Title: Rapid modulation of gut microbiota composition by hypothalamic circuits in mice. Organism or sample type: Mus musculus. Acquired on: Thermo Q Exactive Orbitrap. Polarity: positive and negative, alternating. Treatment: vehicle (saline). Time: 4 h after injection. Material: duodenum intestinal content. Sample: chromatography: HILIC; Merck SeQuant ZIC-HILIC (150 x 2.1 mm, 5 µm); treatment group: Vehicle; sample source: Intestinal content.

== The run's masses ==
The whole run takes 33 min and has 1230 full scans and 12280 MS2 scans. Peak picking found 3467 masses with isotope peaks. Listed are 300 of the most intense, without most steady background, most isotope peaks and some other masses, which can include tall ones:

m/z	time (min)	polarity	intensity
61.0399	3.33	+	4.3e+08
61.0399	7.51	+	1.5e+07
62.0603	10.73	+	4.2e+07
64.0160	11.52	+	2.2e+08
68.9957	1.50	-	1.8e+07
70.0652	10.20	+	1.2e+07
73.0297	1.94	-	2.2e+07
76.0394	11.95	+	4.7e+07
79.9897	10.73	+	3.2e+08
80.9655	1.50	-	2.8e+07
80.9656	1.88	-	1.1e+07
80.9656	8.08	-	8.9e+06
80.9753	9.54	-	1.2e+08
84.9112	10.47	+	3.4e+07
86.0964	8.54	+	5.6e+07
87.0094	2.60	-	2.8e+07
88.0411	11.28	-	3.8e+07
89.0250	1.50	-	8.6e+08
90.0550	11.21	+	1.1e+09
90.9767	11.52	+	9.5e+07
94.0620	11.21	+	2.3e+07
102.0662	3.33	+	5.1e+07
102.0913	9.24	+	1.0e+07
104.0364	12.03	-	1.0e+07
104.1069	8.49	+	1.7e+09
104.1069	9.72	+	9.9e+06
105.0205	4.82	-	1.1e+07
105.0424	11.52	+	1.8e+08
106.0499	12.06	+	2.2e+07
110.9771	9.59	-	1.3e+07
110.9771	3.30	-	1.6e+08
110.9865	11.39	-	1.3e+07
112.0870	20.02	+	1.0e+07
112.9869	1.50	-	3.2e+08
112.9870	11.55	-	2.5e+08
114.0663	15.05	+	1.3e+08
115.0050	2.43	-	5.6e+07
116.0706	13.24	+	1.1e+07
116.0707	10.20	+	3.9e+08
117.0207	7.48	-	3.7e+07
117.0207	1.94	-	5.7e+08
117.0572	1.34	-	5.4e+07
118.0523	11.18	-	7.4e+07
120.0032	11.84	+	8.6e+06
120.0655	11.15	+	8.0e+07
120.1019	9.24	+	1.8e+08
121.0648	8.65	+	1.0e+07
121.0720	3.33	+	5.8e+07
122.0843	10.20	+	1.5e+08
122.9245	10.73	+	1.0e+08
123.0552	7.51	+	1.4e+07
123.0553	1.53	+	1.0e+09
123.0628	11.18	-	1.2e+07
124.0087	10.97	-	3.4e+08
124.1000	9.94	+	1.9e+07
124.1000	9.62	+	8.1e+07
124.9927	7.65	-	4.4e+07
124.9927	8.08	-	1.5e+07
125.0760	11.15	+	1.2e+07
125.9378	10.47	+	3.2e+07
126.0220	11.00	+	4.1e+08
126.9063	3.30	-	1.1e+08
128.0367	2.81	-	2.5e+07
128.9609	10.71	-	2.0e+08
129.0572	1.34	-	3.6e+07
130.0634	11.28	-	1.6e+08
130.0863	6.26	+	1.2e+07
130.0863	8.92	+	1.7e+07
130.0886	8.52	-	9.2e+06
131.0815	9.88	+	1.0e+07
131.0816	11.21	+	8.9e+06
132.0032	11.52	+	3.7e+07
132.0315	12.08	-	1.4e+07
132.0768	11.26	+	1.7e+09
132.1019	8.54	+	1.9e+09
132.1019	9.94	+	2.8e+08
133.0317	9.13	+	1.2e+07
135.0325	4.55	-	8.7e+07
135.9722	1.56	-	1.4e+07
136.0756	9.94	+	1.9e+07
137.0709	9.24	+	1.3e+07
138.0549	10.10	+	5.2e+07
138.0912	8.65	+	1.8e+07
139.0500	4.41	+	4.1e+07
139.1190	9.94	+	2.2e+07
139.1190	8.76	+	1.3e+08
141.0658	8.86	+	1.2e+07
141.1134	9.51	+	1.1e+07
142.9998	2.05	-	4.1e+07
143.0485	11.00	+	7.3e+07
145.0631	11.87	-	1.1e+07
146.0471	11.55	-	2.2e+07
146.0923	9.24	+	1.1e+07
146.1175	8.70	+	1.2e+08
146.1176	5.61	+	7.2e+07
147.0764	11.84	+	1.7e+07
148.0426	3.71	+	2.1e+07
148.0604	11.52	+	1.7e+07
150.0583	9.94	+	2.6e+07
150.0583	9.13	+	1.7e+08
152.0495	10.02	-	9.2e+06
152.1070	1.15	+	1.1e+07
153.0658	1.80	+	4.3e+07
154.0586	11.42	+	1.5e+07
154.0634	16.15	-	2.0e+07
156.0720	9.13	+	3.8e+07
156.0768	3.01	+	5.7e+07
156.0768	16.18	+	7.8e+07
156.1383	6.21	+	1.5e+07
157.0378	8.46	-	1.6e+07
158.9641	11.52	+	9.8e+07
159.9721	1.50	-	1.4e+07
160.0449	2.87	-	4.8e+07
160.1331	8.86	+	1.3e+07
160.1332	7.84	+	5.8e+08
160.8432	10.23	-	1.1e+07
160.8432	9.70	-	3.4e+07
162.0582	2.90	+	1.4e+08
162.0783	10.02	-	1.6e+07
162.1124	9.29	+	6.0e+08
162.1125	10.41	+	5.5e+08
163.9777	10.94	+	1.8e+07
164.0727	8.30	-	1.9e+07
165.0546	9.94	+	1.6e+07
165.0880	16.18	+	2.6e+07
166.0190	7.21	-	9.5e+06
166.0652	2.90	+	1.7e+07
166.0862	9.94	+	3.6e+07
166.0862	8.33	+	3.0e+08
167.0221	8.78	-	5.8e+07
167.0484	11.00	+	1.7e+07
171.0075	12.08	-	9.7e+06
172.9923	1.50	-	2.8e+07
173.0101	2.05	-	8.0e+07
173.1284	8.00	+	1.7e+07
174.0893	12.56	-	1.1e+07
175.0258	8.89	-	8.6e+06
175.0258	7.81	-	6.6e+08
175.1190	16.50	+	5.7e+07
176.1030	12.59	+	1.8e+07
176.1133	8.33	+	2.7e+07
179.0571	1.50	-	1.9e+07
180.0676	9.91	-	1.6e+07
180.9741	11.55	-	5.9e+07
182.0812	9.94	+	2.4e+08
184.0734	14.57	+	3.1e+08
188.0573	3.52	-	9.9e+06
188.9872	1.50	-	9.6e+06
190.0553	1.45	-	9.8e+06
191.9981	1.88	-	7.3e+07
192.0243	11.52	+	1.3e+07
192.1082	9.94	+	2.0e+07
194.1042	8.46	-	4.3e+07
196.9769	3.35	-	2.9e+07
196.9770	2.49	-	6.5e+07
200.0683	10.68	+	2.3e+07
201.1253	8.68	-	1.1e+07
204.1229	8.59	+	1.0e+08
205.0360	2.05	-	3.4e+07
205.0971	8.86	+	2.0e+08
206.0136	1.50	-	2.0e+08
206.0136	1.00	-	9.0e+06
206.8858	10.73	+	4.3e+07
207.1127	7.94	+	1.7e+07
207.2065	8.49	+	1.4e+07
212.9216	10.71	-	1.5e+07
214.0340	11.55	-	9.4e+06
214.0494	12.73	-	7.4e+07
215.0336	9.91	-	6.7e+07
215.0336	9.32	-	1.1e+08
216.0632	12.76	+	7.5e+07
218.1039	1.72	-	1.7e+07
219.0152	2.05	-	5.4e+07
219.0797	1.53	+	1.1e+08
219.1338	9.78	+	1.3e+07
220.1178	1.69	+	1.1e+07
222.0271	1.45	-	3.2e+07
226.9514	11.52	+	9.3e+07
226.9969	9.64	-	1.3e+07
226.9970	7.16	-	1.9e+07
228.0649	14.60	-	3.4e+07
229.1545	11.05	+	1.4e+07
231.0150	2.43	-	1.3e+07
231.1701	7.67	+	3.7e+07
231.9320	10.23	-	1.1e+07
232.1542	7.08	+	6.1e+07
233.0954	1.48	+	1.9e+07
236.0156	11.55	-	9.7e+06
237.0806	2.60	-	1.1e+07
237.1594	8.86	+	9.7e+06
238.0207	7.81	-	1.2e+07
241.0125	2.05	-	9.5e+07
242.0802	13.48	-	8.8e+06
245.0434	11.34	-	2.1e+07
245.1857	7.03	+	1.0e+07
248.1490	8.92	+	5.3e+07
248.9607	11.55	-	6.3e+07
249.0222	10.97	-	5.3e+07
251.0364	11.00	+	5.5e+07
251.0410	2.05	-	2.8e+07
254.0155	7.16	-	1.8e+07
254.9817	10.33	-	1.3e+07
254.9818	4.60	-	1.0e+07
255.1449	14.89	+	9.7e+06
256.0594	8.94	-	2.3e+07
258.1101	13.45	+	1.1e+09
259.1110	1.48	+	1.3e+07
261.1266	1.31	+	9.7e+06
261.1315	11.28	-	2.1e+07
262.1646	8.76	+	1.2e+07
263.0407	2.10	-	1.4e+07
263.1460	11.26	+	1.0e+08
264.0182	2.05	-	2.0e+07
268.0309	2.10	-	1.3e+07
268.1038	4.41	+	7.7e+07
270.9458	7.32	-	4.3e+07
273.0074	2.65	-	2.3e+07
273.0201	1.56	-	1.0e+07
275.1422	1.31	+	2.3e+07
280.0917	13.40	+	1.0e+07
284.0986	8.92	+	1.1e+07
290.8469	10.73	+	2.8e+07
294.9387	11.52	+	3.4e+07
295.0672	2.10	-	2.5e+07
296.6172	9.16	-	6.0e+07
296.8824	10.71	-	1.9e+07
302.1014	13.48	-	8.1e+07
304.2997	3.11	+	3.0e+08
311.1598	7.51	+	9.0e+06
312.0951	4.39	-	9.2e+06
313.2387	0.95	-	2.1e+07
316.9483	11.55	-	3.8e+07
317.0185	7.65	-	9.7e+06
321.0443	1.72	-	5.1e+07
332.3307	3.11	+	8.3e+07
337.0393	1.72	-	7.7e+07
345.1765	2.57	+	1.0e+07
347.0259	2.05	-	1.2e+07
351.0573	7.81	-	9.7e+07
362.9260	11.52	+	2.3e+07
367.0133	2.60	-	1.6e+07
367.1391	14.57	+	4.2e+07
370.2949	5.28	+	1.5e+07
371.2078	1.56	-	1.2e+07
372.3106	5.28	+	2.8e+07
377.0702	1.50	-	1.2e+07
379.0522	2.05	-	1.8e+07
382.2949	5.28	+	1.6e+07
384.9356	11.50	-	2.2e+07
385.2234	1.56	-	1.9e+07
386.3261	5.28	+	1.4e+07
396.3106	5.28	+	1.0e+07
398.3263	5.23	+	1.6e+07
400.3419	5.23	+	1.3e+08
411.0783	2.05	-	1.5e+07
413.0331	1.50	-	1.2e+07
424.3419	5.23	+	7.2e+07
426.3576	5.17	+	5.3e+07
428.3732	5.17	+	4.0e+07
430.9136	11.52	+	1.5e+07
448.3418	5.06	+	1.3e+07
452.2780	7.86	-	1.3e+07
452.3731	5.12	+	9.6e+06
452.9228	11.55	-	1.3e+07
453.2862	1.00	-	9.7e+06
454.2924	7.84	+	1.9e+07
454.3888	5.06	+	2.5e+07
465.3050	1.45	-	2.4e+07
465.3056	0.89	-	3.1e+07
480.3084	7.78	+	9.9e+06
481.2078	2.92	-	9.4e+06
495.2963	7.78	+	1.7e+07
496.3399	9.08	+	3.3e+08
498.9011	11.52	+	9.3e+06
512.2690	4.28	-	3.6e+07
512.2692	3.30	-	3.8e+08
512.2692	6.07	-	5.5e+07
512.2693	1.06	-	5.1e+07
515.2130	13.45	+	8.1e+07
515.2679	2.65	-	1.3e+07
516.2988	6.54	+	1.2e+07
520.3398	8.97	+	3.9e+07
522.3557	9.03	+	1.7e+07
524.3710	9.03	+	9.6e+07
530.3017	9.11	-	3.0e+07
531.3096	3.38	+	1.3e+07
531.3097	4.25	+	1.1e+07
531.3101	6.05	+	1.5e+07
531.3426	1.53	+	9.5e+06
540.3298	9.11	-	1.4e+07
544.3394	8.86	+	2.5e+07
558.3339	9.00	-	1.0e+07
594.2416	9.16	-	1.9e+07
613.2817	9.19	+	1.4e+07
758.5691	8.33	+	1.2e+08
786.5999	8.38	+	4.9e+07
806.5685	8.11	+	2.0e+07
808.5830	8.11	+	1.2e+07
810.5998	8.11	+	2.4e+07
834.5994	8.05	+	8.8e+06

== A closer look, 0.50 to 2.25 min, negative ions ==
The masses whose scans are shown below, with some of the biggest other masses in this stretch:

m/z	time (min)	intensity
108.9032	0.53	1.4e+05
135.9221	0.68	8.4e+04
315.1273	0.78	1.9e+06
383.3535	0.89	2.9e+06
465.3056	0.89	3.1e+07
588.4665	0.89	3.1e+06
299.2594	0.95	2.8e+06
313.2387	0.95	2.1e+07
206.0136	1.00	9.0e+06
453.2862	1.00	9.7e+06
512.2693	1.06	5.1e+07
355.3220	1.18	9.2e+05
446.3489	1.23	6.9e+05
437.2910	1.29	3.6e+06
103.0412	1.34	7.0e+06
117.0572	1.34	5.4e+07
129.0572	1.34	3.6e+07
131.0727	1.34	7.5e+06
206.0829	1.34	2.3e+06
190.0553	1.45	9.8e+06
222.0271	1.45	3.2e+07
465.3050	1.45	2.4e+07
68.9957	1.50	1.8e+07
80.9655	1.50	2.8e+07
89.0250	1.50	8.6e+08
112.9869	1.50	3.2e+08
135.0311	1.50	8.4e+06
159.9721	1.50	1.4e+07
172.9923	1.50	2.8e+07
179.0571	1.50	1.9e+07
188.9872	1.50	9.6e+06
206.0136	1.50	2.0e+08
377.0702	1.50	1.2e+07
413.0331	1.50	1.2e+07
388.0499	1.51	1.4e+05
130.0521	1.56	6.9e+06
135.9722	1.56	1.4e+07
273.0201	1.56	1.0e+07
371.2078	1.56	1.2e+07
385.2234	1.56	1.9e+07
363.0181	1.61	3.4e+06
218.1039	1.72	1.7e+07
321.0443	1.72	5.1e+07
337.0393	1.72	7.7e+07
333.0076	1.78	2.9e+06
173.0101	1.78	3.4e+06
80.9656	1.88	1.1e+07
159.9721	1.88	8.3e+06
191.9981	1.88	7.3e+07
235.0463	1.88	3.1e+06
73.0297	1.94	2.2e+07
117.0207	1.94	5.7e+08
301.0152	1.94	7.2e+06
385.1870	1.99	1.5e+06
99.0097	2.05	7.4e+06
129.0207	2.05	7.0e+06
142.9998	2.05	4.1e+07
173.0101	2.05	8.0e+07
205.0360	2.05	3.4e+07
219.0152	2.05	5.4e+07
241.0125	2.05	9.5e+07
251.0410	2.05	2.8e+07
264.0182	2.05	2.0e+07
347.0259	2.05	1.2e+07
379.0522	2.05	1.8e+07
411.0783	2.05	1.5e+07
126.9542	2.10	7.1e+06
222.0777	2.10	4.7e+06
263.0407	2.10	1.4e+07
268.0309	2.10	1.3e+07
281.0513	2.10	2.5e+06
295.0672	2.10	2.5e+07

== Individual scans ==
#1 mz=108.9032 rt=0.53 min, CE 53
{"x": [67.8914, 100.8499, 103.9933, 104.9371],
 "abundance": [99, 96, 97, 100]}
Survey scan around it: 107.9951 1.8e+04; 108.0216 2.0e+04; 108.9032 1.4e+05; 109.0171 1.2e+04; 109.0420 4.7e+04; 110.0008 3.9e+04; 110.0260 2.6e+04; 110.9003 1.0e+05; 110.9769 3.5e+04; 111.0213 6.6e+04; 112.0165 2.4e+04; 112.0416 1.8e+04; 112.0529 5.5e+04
Likely inorganic or metal-containing ion. (p = 0.65)

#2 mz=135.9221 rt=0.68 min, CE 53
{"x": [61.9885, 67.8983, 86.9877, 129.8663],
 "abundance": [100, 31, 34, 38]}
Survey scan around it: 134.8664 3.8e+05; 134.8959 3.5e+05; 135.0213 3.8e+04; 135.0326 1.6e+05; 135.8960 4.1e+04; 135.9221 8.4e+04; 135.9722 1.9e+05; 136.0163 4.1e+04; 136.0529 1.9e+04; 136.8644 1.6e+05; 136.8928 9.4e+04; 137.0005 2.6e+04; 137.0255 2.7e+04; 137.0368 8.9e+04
Likely inorganic or metal-containing ion. (p = 0.65) The spectrum may be mixed.

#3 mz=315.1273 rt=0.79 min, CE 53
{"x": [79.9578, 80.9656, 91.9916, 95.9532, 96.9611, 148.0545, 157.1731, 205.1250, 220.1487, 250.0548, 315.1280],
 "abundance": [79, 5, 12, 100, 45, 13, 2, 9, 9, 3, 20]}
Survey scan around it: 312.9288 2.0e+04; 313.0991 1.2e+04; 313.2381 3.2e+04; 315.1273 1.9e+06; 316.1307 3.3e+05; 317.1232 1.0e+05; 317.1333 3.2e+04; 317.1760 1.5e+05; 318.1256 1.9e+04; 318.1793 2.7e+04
C15H23O5S-; most likely C15H24O5S as [M-H]-. No structure assigned. (p = 0.98).
Peak assignments: 80.9656 HO3S- | 96.9611 HO4S- | 315.1280 precursor

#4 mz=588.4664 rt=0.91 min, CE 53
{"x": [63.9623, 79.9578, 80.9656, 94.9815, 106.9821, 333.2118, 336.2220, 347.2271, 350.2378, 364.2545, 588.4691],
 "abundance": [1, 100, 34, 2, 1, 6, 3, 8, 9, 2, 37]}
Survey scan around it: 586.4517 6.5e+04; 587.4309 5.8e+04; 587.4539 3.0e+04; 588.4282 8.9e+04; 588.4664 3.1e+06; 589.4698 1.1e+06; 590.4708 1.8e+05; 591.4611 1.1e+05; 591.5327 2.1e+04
C33H66NO5S-; most likely C33H67NO5S as [M-H]-. No structure assigned. (p = 0.98). Likely class: Fatty Acyls.
Candidates for C33H67NO5S [M-H]-, with the chance of each: 3-hydroxy-2-(pentadecanoylamino)octadecane-1-sulfonic acid, CCCCCCCCCCCCCCCC(O)C(CS(=O)(=O)O)NC(=O)CCCCCCCCCCCCCC, p=7% | 2-(hexadecanoylamino)-3-hydroxyheptadecane-1-sulfonic acid, CCCCCCCCCCCCCCCC(=O)NC(CS(=O)(=O)O)C(O)CCCCCCCCCCCCCC, p=4% | other, p=89%
Peak assignments: 80.9656 HO3S- | 333.2118 C17H33O4S- | 347.2271 C18H35O4S- | 350.2378 C17H36NO4S- | 588.4691 precursor

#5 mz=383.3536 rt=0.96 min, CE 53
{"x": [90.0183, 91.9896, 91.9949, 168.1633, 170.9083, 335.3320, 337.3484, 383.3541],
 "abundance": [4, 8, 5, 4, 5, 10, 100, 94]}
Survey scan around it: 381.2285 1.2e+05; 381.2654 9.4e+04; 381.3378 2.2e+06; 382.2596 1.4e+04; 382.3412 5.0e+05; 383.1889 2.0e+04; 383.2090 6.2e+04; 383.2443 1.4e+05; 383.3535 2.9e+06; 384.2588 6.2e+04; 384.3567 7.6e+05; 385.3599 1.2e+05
Ion formula probably C24H47O3-. (p = 0.65). Likely class: Fatty Acyls.
Peak assignments: 335.3320 C23H43O- | 337.3484 C23H45O- | 383.3541 precursor

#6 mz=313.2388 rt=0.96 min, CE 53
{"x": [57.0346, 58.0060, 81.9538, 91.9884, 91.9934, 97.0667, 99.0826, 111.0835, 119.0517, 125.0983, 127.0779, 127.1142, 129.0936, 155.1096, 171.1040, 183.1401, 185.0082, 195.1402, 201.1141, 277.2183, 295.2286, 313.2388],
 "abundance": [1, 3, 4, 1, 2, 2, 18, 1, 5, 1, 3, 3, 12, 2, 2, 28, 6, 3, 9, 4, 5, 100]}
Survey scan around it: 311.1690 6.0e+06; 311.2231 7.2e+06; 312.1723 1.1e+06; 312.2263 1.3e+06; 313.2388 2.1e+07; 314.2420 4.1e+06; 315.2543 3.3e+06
Composition C18H33O4-; not identified further. (p = 1.00). Likely class: Fatty Acyls.
Peak assignments: 97.0667 C6H9O- | 99.0826 C6H11O- | 125.0983 C8H13O- | 183.1401 C11H19O2- | 195.1402 C12H19O2- | 201.1141 C10H17O4- | 277.2183 C18H29O2- | 295.2286 C18H31O3- | 313.2388 precursor

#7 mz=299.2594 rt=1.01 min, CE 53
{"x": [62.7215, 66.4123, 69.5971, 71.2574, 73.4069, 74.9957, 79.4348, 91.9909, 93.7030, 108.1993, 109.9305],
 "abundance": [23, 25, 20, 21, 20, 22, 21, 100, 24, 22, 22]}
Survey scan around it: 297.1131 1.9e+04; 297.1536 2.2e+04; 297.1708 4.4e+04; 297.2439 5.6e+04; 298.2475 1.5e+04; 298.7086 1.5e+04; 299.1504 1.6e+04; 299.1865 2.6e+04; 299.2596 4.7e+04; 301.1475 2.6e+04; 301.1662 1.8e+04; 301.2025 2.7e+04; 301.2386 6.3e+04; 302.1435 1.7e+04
Ion formula probably C18H35O3-. Much of the strong signal is not assigned to this ion.

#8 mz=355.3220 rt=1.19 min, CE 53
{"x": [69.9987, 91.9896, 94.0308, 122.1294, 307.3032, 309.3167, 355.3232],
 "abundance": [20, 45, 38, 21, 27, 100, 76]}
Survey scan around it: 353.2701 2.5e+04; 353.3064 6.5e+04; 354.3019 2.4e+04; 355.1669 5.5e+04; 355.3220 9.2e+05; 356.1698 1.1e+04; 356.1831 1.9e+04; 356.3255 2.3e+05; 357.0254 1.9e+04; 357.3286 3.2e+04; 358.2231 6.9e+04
Composition C22H43O3-; not identified further.

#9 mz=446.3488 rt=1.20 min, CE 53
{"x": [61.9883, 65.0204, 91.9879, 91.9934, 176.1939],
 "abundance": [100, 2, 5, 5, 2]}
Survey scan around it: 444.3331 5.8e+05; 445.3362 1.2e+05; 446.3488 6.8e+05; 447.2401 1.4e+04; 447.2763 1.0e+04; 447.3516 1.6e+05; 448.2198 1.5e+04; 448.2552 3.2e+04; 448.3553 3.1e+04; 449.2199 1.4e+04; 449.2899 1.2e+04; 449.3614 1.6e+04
Tentative formulas, best first: C24H48NO6-, score 0.81. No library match.

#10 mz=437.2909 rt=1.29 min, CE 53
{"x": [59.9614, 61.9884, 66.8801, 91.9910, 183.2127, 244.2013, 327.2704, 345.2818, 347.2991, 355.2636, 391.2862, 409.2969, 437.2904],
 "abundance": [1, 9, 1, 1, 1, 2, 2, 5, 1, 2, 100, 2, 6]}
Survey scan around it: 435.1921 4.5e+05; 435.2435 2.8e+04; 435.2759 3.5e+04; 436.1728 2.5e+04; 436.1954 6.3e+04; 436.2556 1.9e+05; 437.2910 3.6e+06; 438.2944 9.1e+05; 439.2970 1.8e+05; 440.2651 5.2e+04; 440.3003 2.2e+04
Composition C25H41O6-; not identified further. (p = 1.00). Likely class: Steroids and steroid derivatives.
Peak assignments: 391.2862 C24H39O4- | 437.2904 precursor

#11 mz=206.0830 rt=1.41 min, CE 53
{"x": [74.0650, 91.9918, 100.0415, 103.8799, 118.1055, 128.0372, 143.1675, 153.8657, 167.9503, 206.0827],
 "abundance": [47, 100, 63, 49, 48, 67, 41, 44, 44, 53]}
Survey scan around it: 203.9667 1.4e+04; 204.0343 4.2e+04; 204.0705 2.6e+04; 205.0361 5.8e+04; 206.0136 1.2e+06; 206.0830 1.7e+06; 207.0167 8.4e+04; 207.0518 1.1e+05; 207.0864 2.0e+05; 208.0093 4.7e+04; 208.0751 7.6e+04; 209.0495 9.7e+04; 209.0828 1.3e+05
Ion formula probably C11H12NO3-. This scan alone may not settle the call. Much of the strong signal is not assigned to this ion.

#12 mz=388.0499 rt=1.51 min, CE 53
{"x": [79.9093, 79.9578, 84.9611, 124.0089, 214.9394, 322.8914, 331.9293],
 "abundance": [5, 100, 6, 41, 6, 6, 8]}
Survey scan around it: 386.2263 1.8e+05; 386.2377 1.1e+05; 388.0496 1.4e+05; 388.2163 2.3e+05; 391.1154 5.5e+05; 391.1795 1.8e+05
Likely inorganic or metal-containing ion. (p = 0.65) The spectrum may be mixed.

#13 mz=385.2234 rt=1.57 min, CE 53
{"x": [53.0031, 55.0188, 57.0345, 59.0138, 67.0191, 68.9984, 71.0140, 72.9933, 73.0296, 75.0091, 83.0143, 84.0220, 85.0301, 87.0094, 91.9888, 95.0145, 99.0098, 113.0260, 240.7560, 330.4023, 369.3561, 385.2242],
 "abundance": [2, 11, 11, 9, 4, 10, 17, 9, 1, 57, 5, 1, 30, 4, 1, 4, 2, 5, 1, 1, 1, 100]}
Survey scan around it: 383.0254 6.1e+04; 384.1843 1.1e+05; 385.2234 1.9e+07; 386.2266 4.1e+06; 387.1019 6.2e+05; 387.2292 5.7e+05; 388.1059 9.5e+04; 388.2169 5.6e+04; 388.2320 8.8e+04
Ion formula probably C20H33O7-. (p = 0.67).
Peak assignments: 55.0188 C3H3O- | 57.0345 C3H5O- | 59.0138 C2H3O2- | 67.0191 C4H3O- | 68.9984 C3HO2- | 71.0140 C3H3O2- | 72.9933 C2HO3- | 75.0091 C2H3O3- | 83.0143 C4H3O2- | 85.0301 C4H5O2- | 87.0094 C3H3O3- | 95.0145 C5H3O2- | 99.0098 C4H3O3- | 385.2242 precursor

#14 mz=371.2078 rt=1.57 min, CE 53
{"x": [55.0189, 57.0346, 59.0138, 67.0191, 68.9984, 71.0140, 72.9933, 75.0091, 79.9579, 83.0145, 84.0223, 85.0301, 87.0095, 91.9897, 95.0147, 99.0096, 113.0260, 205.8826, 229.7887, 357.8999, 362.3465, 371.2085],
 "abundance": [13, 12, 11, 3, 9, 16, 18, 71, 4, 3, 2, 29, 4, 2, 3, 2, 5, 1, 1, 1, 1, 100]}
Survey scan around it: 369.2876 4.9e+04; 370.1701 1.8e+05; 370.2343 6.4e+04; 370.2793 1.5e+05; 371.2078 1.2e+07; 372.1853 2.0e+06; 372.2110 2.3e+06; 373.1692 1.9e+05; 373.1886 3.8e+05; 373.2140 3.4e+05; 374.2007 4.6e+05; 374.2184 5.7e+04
Ion formula probably C19H31O7-. (p = 0.70).
Peak assignments: 55.0189 C3H3O- | 57.0346 C3H5O- | 59.0138 C2H3O2- | 67.0191 C4H3O- | 68.9984 C3HO2- | 71.0140 C3H3O2- | 72.9933 C2HO3- | 75.0091 C2H3O3- | 85.0301 C4H5O2- | 87.0095 C3H3O3- | 95.0147 C5H3O2- | 371.2085 precursor

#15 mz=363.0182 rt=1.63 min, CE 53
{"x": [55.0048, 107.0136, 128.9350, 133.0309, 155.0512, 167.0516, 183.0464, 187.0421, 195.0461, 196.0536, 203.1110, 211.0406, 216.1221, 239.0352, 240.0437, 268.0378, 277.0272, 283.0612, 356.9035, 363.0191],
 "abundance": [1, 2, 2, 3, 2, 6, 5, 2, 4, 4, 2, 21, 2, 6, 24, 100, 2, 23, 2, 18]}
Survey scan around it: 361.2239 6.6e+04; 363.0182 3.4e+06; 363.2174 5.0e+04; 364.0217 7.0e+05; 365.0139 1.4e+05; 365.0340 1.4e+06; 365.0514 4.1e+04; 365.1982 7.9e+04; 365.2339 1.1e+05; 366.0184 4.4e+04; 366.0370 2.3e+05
C16H11O8S-; most likely C16H12O8S as [M-H]-. No structure assigned. (p = 0.97).
Peak assignments: 211.0406 C13H7O3- | 240.0437 C14H8O4-• | 268.0378 C15H8O5-• | 283.0612 C16H11O5- | 363.0191 precursor

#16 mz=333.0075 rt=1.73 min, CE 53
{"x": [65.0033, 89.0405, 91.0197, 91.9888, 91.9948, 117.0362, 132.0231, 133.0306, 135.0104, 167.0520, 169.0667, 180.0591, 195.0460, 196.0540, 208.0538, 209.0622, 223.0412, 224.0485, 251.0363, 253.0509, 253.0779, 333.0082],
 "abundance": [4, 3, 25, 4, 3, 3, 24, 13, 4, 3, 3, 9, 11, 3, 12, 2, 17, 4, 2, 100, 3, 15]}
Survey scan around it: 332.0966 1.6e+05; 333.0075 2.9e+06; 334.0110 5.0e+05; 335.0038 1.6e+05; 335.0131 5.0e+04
C15H9O7S-; most likely C15H10O7S as [M-H]-. No structure assigned. (p = 0.99). Likely class: Isoflavonoids.
Candidates for C15H10O7S [M-H]-, with the chance of each: [3-(4-hydroxyphenyl)-4-oxochromen-7-yl] hydrogen sulfate, O=c1c(-c2ccc(O)cc2)coc2cc(OS(=O)(=O)O)ccc12, p=6% | Daidzein 4'-sulfate, O=c1c(-c2ccc(OS(=O)(=O)O)cc2)coc2cc(O)ccc12, p=6% | other, p=88%
Peak assignments: 133.0306 C8H5O2- | 195.0460 C13H7O2- | 208.0538 C14H8O2-• | 253.0509 C15H9O4- | 333.0082 precursor

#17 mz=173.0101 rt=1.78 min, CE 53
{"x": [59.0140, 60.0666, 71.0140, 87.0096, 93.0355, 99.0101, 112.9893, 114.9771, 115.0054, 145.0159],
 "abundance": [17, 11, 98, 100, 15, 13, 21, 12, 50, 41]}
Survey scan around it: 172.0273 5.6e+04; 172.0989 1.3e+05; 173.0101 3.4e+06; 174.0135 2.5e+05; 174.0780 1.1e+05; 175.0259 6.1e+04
Composition C6H5O6-; not identified further. (p = 0.90).
Peak assignments: 59.0140 C2H3O2- | 71.0140 C3H3O2- | 87.0096 C3H3O3-

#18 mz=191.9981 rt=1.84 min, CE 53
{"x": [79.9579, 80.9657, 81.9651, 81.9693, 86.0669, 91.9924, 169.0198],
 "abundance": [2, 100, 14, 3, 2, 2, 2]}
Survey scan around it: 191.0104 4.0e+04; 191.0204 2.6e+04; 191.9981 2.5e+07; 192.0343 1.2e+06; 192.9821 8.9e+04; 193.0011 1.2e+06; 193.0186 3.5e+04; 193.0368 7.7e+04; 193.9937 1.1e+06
Likely inorganic or metal-containing ion. (p = 0.65)

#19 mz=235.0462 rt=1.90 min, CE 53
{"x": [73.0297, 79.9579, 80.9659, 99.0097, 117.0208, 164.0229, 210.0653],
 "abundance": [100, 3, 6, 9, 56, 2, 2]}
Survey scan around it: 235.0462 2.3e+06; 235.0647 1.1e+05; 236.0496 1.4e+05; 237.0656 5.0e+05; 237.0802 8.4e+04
Composition C8H11O8-; not identified further. (p = 0.98).
Peak assignments: 73.0297 C3H5O2- | 99.0097 C4H3O3-

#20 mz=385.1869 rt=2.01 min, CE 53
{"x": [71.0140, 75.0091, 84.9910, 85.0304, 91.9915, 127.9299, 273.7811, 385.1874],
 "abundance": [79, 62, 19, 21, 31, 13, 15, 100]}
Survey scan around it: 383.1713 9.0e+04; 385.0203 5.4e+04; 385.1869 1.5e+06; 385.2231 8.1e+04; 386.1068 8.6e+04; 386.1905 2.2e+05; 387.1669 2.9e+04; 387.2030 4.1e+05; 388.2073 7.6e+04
Fragments with one fitting formula: 75.0091 C2H3O3-, 71.0140 C3H3O2-. No confident formula. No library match.

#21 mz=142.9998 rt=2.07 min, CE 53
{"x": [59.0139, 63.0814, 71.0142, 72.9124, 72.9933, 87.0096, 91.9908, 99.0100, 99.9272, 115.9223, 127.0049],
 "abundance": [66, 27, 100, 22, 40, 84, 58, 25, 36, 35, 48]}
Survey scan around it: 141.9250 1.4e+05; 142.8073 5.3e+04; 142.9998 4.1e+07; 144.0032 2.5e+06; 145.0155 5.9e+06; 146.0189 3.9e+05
Losses from the precursor: CO2 to 99.0100. Fragments with one fitting formula: 72.9933 C2HO3-, 71.0142 C3H3O2-. No confident formula. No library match.

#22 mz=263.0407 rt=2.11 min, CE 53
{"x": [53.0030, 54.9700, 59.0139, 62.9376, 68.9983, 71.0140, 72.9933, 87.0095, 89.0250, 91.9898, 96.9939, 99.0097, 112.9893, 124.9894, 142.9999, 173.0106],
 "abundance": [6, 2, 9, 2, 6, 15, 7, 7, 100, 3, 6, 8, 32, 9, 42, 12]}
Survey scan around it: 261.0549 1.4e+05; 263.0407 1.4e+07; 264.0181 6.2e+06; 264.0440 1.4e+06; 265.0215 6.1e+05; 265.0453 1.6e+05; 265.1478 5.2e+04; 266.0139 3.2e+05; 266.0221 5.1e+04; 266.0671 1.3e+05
Composition C9H11O9-; not identified further. (p = 0.96).
Candidates for C9H12O9 [M-H]-, with the chance of each: CC(O)C(=O)OC(O)(CO)C1OC(=O)C(O)=C1O, p=7% | CC(O)C(=O)OC1(CO)OC(=O)C(CO)OC1=O, p=7% | other, p=86%
Peak assignments: 53.0030 C3HO- | 59.0139 C2H3O2- | 68.9983 C3HO2- | 71.0140 C3H3O2- | 72.9933 C2HO3- | 87.0095 C3H3O3- | 89.0250 C3H5O3- | 96.9939 C4HO3- | 99.0097 C4H3O3-

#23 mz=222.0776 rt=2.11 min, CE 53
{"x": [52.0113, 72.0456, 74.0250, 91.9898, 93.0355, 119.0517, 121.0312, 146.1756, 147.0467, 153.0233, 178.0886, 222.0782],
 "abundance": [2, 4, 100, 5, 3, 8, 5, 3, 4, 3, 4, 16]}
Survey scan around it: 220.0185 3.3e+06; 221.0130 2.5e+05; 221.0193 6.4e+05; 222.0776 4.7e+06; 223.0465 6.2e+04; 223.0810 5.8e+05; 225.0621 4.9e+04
[M-H]- of C11H13NO4, probably 2-[3-(4-hydroxyphenyl)propanoylamino]acetic acid, O=C(O)CNC(=O)CCc1ccc(O)cc1. (p = 0.75).
Candidates for C11H13NO4 [M-H]-, with the chance of each: 2-[3-(4-hydroxyphenyl)propanoylamino]acetic acid, O=C(O)CNC(=O)CCc1ccc(O)cc1, p=75% | other, p=25%
Peak assignments: 74.0250 C2H4NO2- glycinate | 222.0782 precursor

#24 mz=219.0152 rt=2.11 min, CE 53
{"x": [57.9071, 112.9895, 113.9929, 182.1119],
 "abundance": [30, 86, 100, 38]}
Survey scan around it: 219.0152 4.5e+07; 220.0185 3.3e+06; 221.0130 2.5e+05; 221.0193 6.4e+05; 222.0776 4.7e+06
Composition C7H7O8-; not identified further. This scan alone may not settle the call. Much of the strong signal is not assigned to this ion.

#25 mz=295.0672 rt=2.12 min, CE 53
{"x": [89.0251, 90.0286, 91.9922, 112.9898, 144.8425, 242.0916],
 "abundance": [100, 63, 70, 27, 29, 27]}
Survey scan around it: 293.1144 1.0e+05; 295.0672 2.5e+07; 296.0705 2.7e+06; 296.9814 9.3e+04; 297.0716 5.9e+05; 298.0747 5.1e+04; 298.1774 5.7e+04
Ion formula probably C10H15O10-. This scan alone may not settle the call. Much of the strong signal is not assigned to this ion.

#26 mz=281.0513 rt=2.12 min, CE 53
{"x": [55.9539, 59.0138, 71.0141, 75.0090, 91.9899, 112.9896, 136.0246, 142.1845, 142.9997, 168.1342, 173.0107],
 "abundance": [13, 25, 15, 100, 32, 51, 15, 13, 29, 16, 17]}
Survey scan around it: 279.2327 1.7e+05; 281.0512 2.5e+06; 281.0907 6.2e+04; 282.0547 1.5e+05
Ion formula probably C9H13O10-. (p = 0.65).
Peak assignments: 59.0138 C2H3O2- | 71.0141 C3H3O2- | 75.0090 C2H3O3- | 142.9997 C5H3O5-

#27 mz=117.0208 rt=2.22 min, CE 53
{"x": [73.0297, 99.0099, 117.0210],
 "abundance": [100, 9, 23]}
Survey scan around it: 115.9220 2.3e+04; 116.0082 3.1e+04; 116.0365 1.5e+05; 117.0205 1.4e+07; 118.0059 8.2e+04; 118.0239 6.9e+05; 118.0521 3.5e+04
Ion formula probably C5HN4-. Another ion of the same compound would help confirm this.

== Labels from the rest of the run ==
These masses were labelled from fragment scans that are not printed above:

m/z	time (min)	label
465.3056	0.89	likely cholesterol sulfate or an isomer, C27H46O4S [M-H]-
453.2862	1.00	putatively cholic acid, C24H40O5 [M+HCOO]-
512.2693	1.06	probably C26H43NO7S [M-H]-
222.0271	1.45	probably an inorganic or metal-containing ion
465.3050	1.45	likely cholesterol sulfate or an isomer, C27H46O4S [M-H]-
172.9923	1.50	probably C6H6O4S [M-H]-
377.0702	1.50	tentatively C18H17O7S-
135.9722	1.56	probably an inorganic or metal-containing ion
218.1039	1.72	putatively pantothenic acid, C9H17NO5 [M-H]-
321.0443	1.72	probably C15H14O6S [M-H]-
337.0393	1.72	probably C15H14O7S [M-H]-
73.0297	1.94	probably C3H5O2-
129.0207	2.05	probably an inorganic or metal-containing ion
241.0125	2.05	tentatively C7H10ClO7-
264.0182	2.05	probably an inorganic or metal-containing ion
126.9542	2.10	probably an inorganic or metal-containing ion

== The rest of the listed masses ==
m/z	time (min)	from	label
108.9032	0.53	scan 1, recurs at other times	probably an inorganic or metal-containing ion (perhaps background, or a peak's tail)
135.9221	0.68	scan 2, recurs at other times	probably an inorganic or metal-containing ion (perhaps background, or a peak's tail)
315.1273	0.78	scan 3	probably C15H24O5S [M-H]-
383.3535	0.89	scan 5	tentatively C24H47O3-
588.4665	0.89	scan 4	probably C33H67NO5S [M-H]-
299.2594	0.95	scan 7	tentatively C18H35O3- (the spectrum may be mixed)
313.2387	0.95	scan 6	C18H33O4-
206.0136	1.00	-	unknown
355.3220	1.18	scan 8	probably C22H43O3-
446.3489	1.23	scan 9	unknown
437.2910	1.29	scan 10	C25H41O6-
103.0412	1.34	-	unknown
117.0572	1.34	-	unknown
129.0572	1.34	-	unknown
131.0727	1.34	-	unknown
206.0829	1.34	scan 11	tentatively C11H12NO3- (the spectrum may be mixed)
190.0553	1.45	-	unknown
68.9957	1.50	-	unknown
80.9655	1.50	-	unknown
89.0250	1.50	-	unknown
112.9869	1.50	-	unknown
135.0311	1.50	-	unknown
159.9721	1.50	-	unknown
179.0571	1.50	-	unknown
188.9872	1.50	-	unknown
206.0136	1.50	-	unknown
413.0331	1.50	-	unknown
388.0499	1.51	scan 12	probably an inorganic or metal-containing ion
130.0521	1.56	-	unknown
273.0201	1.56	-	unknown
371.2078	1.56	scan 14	tentatively C19H31O7-
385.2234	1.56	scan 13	tentatively C20H33O7-
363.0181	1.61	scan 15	probably C16H12O8S [M-H]-
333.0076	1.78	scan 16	probably C15H10O7S [M-H]-
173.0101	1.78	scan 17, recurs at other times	C6H5O6- (perhaps background, or a peak's tail)
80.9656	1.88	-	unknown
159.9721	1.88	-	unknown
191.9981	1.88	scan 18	probably an inorganic or metal-containing ion
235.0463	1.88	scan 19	C8H11O8-
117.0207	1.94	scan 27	tentatively C5HN4-
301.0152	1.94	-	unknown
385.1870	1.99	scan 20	unknown
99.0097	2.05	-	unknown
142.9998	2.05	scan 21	unknown
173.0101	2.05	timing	probably [M-H]- of the molecule that gives 219.0152 (C6H6O6)
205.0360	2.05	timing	probably [M-H]- of the molecule that gives 241.0125 (tentatively C7H10O7)
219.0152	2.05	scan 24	probably C7H7O8- (the spectrum may be mixed), which with 173.0101 and 347.0259 fits [M+HCOO]- of C6H6O6
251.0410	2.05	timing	probably [M+HCOO]- of the molecule that gives 241.0125 (tentatively C7H10O7)
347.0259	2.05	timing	probably [2M-H]- of the molecule that gives 219.0152 (C6H6O6)
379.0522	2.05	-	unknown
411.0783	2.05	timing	probably [2M-H]- of the molecule that gives 241.0125 (tentatively C7H10O7)
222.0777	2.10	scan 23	likely 2-[3-(4-hydroxyphenyl)propanoylamino]acetic acid, C11H13NO4 [M-H]-
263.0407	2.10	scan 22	C9H11O9-
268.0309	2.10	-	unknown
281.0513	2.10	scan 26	tentatively C9H13O10-
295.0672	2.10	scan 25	tentatively C10H15O10- (the spectrum may be mixed)

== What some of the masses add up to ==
- At 2.05 min, 3 masses probably come from one molecule, C6H6O6: 219.0152 [M+HCOO]-, 173.0101 [M-H]- and 347.0259 [2M-H]-.
- At 2.05 min, 4 masses probably come from one molecule, C7H10O7: 241.0125 [M+Cl]-, 205.0360 [M-H]-, 251.0410 [M+HCOO]- and 411.0783 [2M-H]-.